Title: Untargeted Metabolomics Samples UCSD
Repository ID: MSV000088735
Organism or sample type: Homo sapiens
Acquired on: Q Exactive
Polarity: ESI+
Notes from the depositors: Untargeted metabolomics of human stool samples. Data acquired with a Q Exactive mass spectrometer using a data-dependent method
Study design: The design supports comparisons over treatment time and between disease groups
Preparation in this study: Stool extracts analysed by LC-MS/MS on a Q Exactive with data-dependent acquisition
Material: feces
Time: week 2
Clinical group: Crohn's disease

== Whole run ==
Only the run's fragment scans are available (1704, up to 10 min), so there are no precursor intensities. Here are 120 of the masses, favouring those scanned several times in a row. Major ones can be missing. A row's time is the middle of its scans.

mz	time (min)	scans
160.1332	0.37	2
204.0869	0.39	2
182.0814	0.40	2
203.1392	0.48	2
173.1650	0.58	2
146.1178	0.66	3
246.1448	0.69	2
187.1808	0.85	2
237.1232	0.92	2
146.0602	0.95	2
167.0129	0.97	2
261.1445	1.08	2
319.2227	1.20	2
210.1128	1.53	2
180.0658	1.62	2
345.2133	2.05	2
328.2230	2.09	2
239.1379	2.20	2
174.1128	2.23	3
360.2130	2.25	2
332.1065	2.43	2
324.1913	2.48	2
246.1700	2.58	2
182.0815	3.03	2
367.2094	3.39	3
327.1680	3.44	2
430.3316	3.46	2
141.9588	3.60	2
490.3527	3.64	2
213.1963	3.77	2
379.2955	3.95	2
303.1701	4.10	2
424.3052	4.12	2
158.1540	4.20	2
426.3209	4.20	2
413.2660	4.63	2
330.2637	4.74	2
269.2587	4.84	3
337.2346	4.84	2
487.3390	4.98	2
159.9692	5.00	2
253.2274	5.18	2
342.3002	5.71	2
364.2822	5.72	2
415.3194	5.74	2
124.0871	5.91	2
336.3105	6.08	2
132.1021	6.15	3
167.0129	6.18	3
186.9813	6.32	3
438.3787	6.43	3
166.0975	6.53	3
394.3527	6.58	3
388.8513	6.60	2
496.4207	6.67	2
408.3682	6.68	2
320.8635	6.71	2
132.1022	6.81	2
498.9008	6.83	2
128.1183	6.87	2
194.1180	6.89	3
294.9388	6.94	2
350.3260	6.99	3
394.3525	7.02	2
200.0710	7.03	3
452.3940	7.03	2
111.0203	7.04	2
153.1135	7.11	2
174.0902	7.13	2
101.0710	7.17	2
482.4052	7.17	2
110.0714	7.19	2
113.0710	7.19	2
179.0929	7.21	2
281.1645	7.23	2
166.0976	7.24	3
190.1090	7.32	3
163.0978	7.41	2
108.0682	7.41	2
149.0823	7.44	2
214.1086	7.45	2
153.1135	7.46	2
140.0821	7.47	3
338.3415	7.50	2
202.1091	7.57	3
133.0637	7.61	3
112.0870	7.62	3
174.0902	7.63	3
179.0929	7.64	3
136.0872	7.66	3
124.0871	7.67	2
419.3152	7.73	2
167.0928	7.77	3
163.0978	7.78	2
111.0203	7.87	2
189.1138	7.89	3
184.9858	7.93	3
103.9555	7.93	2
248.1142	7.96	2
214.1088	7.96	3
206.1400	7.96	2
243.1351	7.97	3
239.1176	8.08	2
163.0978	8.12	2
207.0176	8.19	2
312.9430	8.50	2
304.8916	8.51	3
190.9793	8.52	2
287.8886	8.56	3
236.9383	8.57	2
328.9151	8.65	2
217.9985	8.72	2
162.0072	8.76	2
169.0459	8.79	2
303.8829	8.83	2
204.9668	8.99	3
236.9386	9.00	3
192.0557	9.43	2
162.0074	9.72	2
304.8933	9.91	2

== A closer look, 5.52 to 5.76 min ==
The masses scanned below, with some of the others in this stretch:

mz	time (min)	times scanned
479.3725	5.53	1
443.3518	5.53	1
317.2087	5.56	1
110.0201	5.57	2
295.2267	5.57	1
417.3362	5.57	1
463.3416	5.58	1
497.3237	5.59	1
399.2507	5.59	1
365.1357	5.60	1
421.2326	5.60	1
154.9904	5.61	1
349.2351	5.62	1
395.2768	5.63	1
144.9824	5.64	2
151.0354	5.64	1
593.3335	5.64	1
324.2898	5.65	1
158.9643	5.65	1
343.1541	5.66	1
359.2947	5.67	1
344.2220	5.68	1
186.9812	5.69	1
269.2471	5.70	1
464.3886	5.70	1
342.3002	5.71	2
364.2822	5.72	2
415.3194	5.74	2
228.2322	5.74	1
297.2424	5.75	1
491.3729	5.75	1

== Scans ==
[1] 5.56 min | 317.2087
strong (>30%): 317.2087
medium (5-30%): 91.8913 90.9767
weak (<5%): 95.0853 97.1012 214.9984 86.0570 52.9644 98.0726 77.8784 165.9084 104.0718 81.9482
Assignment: The ion is C18H30NaO3+. Another ion of the same compound would help confirm this.

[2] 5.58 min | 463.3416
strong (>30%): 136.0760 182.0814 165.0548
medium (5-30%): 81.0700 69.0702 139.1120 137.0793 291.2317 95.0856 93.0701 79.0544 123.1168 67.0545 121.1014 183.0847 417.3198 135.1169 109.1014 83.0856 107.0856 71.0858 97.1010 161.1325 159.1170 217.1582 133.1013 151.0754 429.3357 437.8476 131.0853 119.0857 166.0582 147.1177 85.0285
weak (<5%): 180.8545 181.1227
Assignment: The ion is C28H47O5+. This scan alone may not settle the call.

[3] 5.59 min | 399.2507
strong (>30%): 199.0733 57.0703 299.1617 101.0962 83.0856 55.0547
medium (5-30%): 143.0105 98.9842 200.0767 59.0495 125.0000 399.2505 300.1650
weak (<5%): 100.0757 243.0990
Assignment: Best structure, with high confidence: Tri(butoxyethyl)phosphate, CCCCOCCOP(=O)(OCCOCCCC)OCCOCCCC (C18H39O7P, [M+H]+). Confidence 0.97. Likely class: Organic phosphoric acids and derivatives.
Peak assignments:
399.2505 precursor
299.1617 C12H28O6P+ (C6H12O lost)
199.0733 C6H16O5P+
143.0105 C2H8O5P+
125.0000 C2H6O4P+
101.0962 C6H13O+
98.9842 H4O4P+
83.0856 C6H11+
59.0495 C3H7O+
57.0703 C4H9+
55.0547 C4H7+
Ranked candidates for C18H39O7P [M+H]+:
Tri(butoxyethyl)phosphate, CCCCOCCOP(=O)(OCCOCCCC)OCCOCCCC (97%)
not listed (3%)

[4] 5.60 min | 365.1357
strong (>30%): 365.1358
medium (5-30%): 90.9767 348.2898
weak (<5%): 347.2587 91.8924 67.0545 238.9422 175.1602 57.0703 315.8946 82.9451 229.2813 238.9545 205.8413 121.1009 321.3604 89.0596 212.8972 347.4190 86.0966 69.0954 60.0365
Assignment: Small ions: 121.1009 C9H13+, 89.0596 C4H9O2+, 86.0966 C5H12N+, 67.0545 C5H7+, 57.0703 C4H9+. Formula: undetermined. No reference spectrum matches.

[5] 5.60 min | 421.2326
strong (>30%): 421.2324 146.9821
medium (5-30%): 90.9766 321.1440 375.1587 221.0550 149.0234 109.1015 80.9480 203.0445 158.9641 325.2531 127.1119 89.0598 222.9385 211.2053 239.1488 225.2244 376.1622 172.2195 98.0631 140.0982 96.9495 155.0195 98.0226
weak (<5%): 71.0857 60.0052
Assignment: Elutes with scan 3, and the two masses fit one molecule, C18H39O7P, as [M+H]+ there and [M+Na]+ here. Tentatively Tri(butoxyethyl)phosphate, CCCCOCCOP(=O)(OCCOCCCC)OCCOCCCC (C18H39O7P, [M+Na]+). Confidence 0.56. Likely class: Organic phosphoric acids and derivatives.
Peak assignments:
421.2324 precursor
321.1440 C12H27NaO6P+ (C6H12O lost)
221.0550 C6H15NaO5P+
211.2053 C14H27O+
203.0445 C6H13NaO4P+
146.9821 C2H5NaO4P+
127.1119 C8H15O+
109.1015 C8H13+
89.0598 C4H9O2+
71.0857 C5H11+
Ranked candidates for C18H39O7P [M+Na]+:
Tri(butoxyethyl)phosphate, CCCCOCCOP(=O)(OCCOCCCC)OCCOCCCC (62%)
not listed (38%)

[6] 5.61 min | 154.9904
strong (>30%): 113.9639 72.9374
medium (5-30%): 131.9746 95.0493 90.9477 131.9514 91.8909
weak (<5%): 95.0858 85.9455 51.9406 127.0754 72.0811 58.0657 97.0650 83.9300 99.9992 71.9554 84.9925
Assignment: Likely inorganic or metal-containing ion. Confidence 0.80.

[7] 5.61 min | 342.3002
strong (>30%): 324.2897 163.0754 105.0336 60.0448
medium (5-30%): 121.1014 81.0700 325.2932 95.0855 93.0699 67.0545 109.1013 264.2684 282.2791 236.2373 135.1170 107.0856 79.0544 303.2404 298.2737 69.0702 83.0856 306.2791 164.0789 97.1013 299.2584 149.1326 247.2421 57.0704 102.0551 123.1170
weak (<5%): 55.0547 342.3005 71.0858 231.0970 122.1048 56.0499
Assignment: Likely formula C20H39NO3 ([M+H]+, ion C20H40NO3+). Confidence 0.94.
Peak assignments:
342.3005 precursor
324.2897 C20H38NO2+ (H2O lost)
306.2791 C20H36NO+ (2 H2O lost)
299.2584 C18H35O3+ (C2H5N lost)
298.2737 C18H36NO2+ (C2H4O lost)
282.2791 C18H36NO+ (C2H4O2 lost)
264.2684 C18H34N+ (C2H6O3 lost)
247.2421 C18H31+
236.2373 C16H30N+ (C4H10O3 lost)
149.1326 C11H17+
135.1170 C10H15+
123.1170 C9H15+
121.1014 C9H13+
109.1013 C8H13+
107.0856 C8H11+
105.0336 C7H5O+
102.0551 C4H8NO2+
97.1013 C7H13+
95.0855 C7H11+
93.0699 C7H9+
83.0856 C6H11+
81.0700 C6H9+
79.0544 C6H7+
71.0858 C5H11+
69.0702 C5H9+
67.0545 C5H7+
60.0448 C2H6NO+
57.0704 C4H9+
55.0547 C4H7+

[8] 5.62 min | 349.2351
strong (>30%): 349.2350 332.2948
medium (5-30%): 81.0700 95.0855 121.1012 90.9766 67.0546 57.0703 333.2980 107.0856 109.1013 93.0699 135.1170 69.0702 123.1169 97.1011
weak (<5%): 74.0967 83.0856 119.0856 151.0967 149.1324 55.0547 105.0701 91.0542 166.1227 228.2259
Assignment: Best ion formula, uncertain: C19H34NaO4+. Another ion of the same compound would help confirm this.

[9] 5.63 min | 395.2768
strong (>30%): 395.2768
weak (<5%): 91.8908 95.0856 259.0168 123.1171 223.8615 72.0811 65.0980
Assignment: The ion is C21H40NaO5+. Another ion of the same compound would help confirm this.

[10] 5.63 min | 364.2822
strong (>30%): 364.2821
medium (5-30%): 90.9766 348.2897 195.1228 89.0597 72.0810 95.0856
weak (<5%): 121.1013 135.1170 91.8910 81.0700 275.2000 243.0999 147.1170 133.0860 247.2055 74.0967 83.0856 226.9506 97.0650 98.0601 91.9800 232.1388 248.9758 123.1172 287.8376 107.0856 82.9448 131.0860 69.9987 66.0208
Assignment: Elutes with scan 7, and the two masses fit one molecule, C20H39NO3, as [M+H]+ there and [M+Na]+ here. So this ion is probably C20H39NNaO3+.
Peak assignments:
364.2821 precursor
247.2055 C17H27O+
147.1170 C11H15+
135.1170 C10H15+
131.0860 C10H11+
123.1172 C9H15+
121.1013 C9H13+
107.0856 C8H11+
98.0601 C5H8NO+
97.0650 C6H9O+
95.0856 C7H11+
83.0856 C6H11+
81.0700 C6H9+
74.0967 C4H12N+
72.0810 C4H10N+

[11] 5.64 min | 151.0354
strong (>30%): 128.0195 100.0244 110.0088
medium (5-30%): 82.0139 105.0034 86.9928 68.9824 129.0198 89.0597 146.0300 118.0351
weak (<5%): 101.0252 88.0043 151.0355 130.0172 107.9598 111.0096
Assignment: Likely magnesium adduct ion: MgC5H7N2O2+. Confidence 0.79.

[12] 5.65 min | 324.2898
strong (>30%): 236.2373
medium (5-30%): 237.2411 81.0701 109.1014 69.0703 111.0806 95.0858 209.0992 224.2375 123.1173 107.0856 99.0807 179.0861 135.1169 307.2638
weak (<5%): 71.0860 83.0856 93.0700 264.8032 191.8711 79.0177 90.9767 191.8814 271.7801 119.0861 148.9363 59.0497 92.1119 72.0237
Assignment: Probably Cer 20:1;O2, C20H39NO3, as [M+H-H2O]+. Confidence 0.75.
Peak assignments:
307.2638 C20H35O2+ (NH3 lost)
236.2373 C16H30N+ (C4H8O2 lost)
224.2375 C15H30N+ (C5H8O2 lost)
135.1169 C10H15+ (C10H23NO2 lost)
123.1173 C9H15+
119.0861 C9H11+
111.0806 C7H11O+
109.1014 C8H13+
107.0856 C8H11+
99.0807 C6H11O+
95.0858 C7H11+
93.0700 C7H9+
83.0856 C6H11+
81.0701 C6H9+
79.0177 C5H3O+
71.0860 C5H11+
69.0703 C5H9+
59.0497 C3H7O+

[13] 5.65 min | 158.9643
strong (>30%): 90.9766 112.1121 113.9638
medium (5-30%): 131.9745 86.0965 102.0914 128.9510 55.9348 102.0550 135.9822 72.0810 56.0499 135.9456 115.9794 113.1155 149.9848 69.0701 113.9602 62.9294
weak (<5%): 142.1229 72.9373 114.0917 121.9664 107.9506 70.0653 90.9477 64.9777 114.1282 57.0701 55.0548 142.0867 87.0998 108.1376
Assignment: Likely salt cluster ion. Confidence 0.80.

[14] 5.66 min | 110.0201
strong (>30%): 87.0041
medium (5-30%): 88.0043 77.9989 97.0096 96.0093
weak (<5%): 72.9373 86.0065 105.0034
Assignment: Likely inorganic or metal-containing ion. Confidence 0.91.

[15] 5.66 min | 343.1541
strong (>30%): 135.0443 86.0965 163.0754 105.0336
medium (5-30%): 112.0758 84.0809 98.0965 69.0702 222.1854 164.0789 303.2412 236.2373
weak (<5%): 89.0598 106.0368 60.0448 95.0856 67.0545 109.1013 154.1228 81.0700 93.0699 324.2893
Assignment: Small ions: 112.0758 C6H10NO+, 98.0965 C6H12N+, 86.0965 C5H12N+, 84.0809 C5H10N+, 69.0702 C5H9+. Formula: undetermined. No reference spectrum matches.

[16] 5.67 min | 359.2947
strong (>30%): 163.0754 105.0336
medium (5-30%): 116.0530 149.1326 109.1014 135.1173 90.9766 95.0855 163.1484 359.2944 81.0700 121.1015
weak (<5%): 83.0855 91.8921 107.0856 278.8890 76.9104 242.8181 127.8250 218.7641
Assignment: The ion is C24H39O2+. Confidence 0.98.
Peak assignments:
359.2944 precursor
163.1484 C12H19+ (C12H20O2 lost)
163.0754 C10H11O2+ (C14H28 lost)
149.1326 C11H17+
135.1173 C10H15+
121.1015 C9H13+
109.1014 C8H13+
105.0336 C7H5O+
95.0855 C7H11+
83.0855 C6H11+
81.0700 C6H9+
Ranked candidates for C24H38O2 [M+H]+:
1-Phenyloctadecane-1,3-dione, CCCCCCCCCCCCCCCC(=O)CC(=O)c1ccccc1 (45%)
[(E)-heptadec-1-enyl] benzoate, CCCCCCCCCCCCCCCC=COC(=O)c1ccccc1 (4%)
not listed (51%)

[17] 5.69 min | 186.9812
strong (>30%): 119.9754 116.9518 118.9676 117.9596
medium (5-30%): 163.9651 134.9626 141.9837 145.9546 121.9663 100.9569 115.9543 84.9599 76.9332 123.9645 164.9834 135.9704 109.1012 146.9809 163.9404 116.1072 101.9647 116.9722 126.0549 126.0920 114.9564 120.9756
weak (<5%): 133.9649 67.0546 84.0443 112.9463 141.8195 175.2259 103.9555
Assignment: Likely inorganic or metal-containing ion. Confidence 0.80.

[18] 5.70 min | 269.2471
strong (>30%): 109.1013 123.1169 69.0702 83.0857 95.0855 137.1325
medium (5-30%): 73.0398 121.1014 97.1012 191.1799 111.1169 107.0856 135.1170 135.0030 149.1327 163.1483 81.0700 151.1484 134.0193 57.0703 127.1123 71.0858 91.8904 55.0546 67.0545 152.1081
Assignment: Likely formula C17H32O2 ([M+H]+, ion C17H33O2+). Confidence 0.85.
Peak assignments:
191.1799 C14H23+
151.1484 C11H19+ (C6H14O2 lost)
137.1325 C10H17+ (C7H16O2 lost)
135.1170 C10H15+
127.1123 C8H15O+ (C9H18O lost)
123.1169 C9H15+ (C8H18O2 lost)
121.1014 C9H13+
111.1169 C8H15+ (C9H18O2 lost)
109.1013 C8H13+ (C9H20O2 lost)
107.0856 C8H11+
97.1012 C7H13+ (C10H20O2 lost)
95.0855 C7H11+ (C10H22O2 lost)
83.0857 C6H11+ (C11H22O2 lost)
81.0700 C6H9+ (C11H24O2 lost)
71.0858 C5H11+ (C12H22O2 lost)
69.0702 C5H9+
67.0545 C5H7+
57.0703 C4H9+
55.0546 C4H7+
Ranked candidates for C17H32O2 [M+H]+:
CC(O)CC1C(C)(O)CCC2C(C)(C)CCCC21C (16%)
not listed (84%)

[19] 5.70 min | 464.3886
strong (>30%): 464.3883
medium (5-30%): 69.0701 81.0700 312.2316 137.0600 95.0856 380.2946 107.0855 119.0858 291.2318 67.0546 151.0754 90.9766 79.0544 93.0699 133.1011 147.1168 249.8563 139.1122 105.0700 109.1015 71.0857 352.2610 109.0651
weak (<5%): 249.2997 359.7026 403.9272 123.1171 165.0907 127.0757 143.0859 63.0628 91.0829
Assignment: Candidate ion formulas, none certain: C32H50NO+ 0.62. If C32H50NO+: fragments: 380.2946 C26H38NO+, 312.2316 C21H30NO+, 147.1168 C11H15+, 143.0859 C11H11+, 139.1122 C9H15O+, 133.1011 C10H13+, 123.1171 C9H15+, 119.0858 C9H11+, 109.1015 C8H13+, 109.0651 C7H9O+, 107.0855 C8H11+, 105.0700 C8H9+, 95.0856 C7H11+, 93.0699 C7H9+, 81.0700 C6H9+, 79.0544 C6H7+, 71.0857 C5H11+, 69.0701 C5H9+, 67.0546 C5H7+. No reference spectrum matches.

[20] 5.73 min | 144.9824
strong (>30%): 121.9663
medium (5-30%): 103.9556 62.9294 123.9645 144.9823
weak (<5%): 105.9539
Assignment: Likely inorganic or metal-containing ion. Confidence 0.80.

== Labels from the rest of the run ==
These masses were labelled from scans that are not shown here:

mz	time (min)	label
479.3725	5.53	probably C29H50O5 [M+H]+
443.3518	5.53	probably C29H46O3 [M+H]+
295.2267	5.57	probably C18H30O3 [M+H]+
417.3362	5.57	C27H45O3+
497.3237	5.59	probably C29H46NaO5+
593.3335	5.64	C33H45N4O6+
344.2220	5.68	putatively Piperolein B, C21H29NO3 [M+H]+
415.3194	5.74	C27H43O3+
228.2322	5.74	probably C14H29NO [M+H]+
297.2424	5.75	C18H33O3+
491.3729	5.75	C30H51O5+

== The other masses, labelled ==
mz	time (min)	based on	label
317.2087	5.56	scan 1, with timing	probably [M+Na]+ of the molecule that gives 295.2267 (C18H30O3)
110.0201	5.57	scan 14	probably an inorganic or metal-containing ion
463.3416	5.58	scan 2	probably C28H47O5+
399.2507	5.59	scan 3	Tri(butoxyethyl)phosphate, C18H39O7P [M+H]+, usually a lab contaminant
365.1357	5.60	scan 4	unknown
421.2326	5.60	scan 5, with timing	probably [M+Na]+ of the molecule that gives 399.2507 (Tri(butoxyethyl)phosphate), usually a lab contaminant
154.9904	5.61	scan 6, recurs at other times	probably an inorganic or metal-containing ion (perhaps background, or a peak's tail)
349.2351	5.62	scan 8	tentatively C19H34NaO4+
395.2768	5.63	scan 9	probably C21H40NaO5+
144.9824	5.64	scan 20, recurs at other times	probably an inorganic or metal-containing ion (perhaps background, or a peak's tail)
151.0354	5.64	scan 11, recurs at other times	probably a magnesium adduct ion (perhaps background, or a peak's tail)
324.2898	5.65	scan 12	likely Cer 20:1;O2, C20H39NO3 [M+H-H2O]+
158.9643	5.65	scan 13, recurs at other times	probably a salt cluster ion (perhaps background, or a peak's tail)
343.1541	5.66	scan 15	unknown
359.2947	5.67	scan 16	C24H39O2+
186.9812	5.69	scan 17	probably an inorganic or metal-containing ion
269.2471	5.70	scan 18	probably C17H32O2 [M+H]+
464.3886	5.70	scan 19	unknown
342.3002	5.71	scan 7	probably C20H39NO3 [M+H]+
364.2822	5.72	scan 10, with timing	probably [M+Na]+ of the molecule that gives 342.3002 (C20H39NO3)

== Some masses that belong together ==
- At 5.57 min, 2 masses probably come from one molecule, C18H30O3: 295.2267 [M+H]+ and 317.2087 [M+Na]+.
- At 5.59 min, 2 masses probably come from one molecule, Tri(butoxyethyl)phosphate (C18H39O7P), usually a lab contaminant: 399.2507 [M+H]+ and 421.2326 [M+Na]+.
- At 5.71 min, 2 masses probably come from one molecule, C20H39NO3: 342.3002 [M+H]+ and 364.2822 [M+Na]+.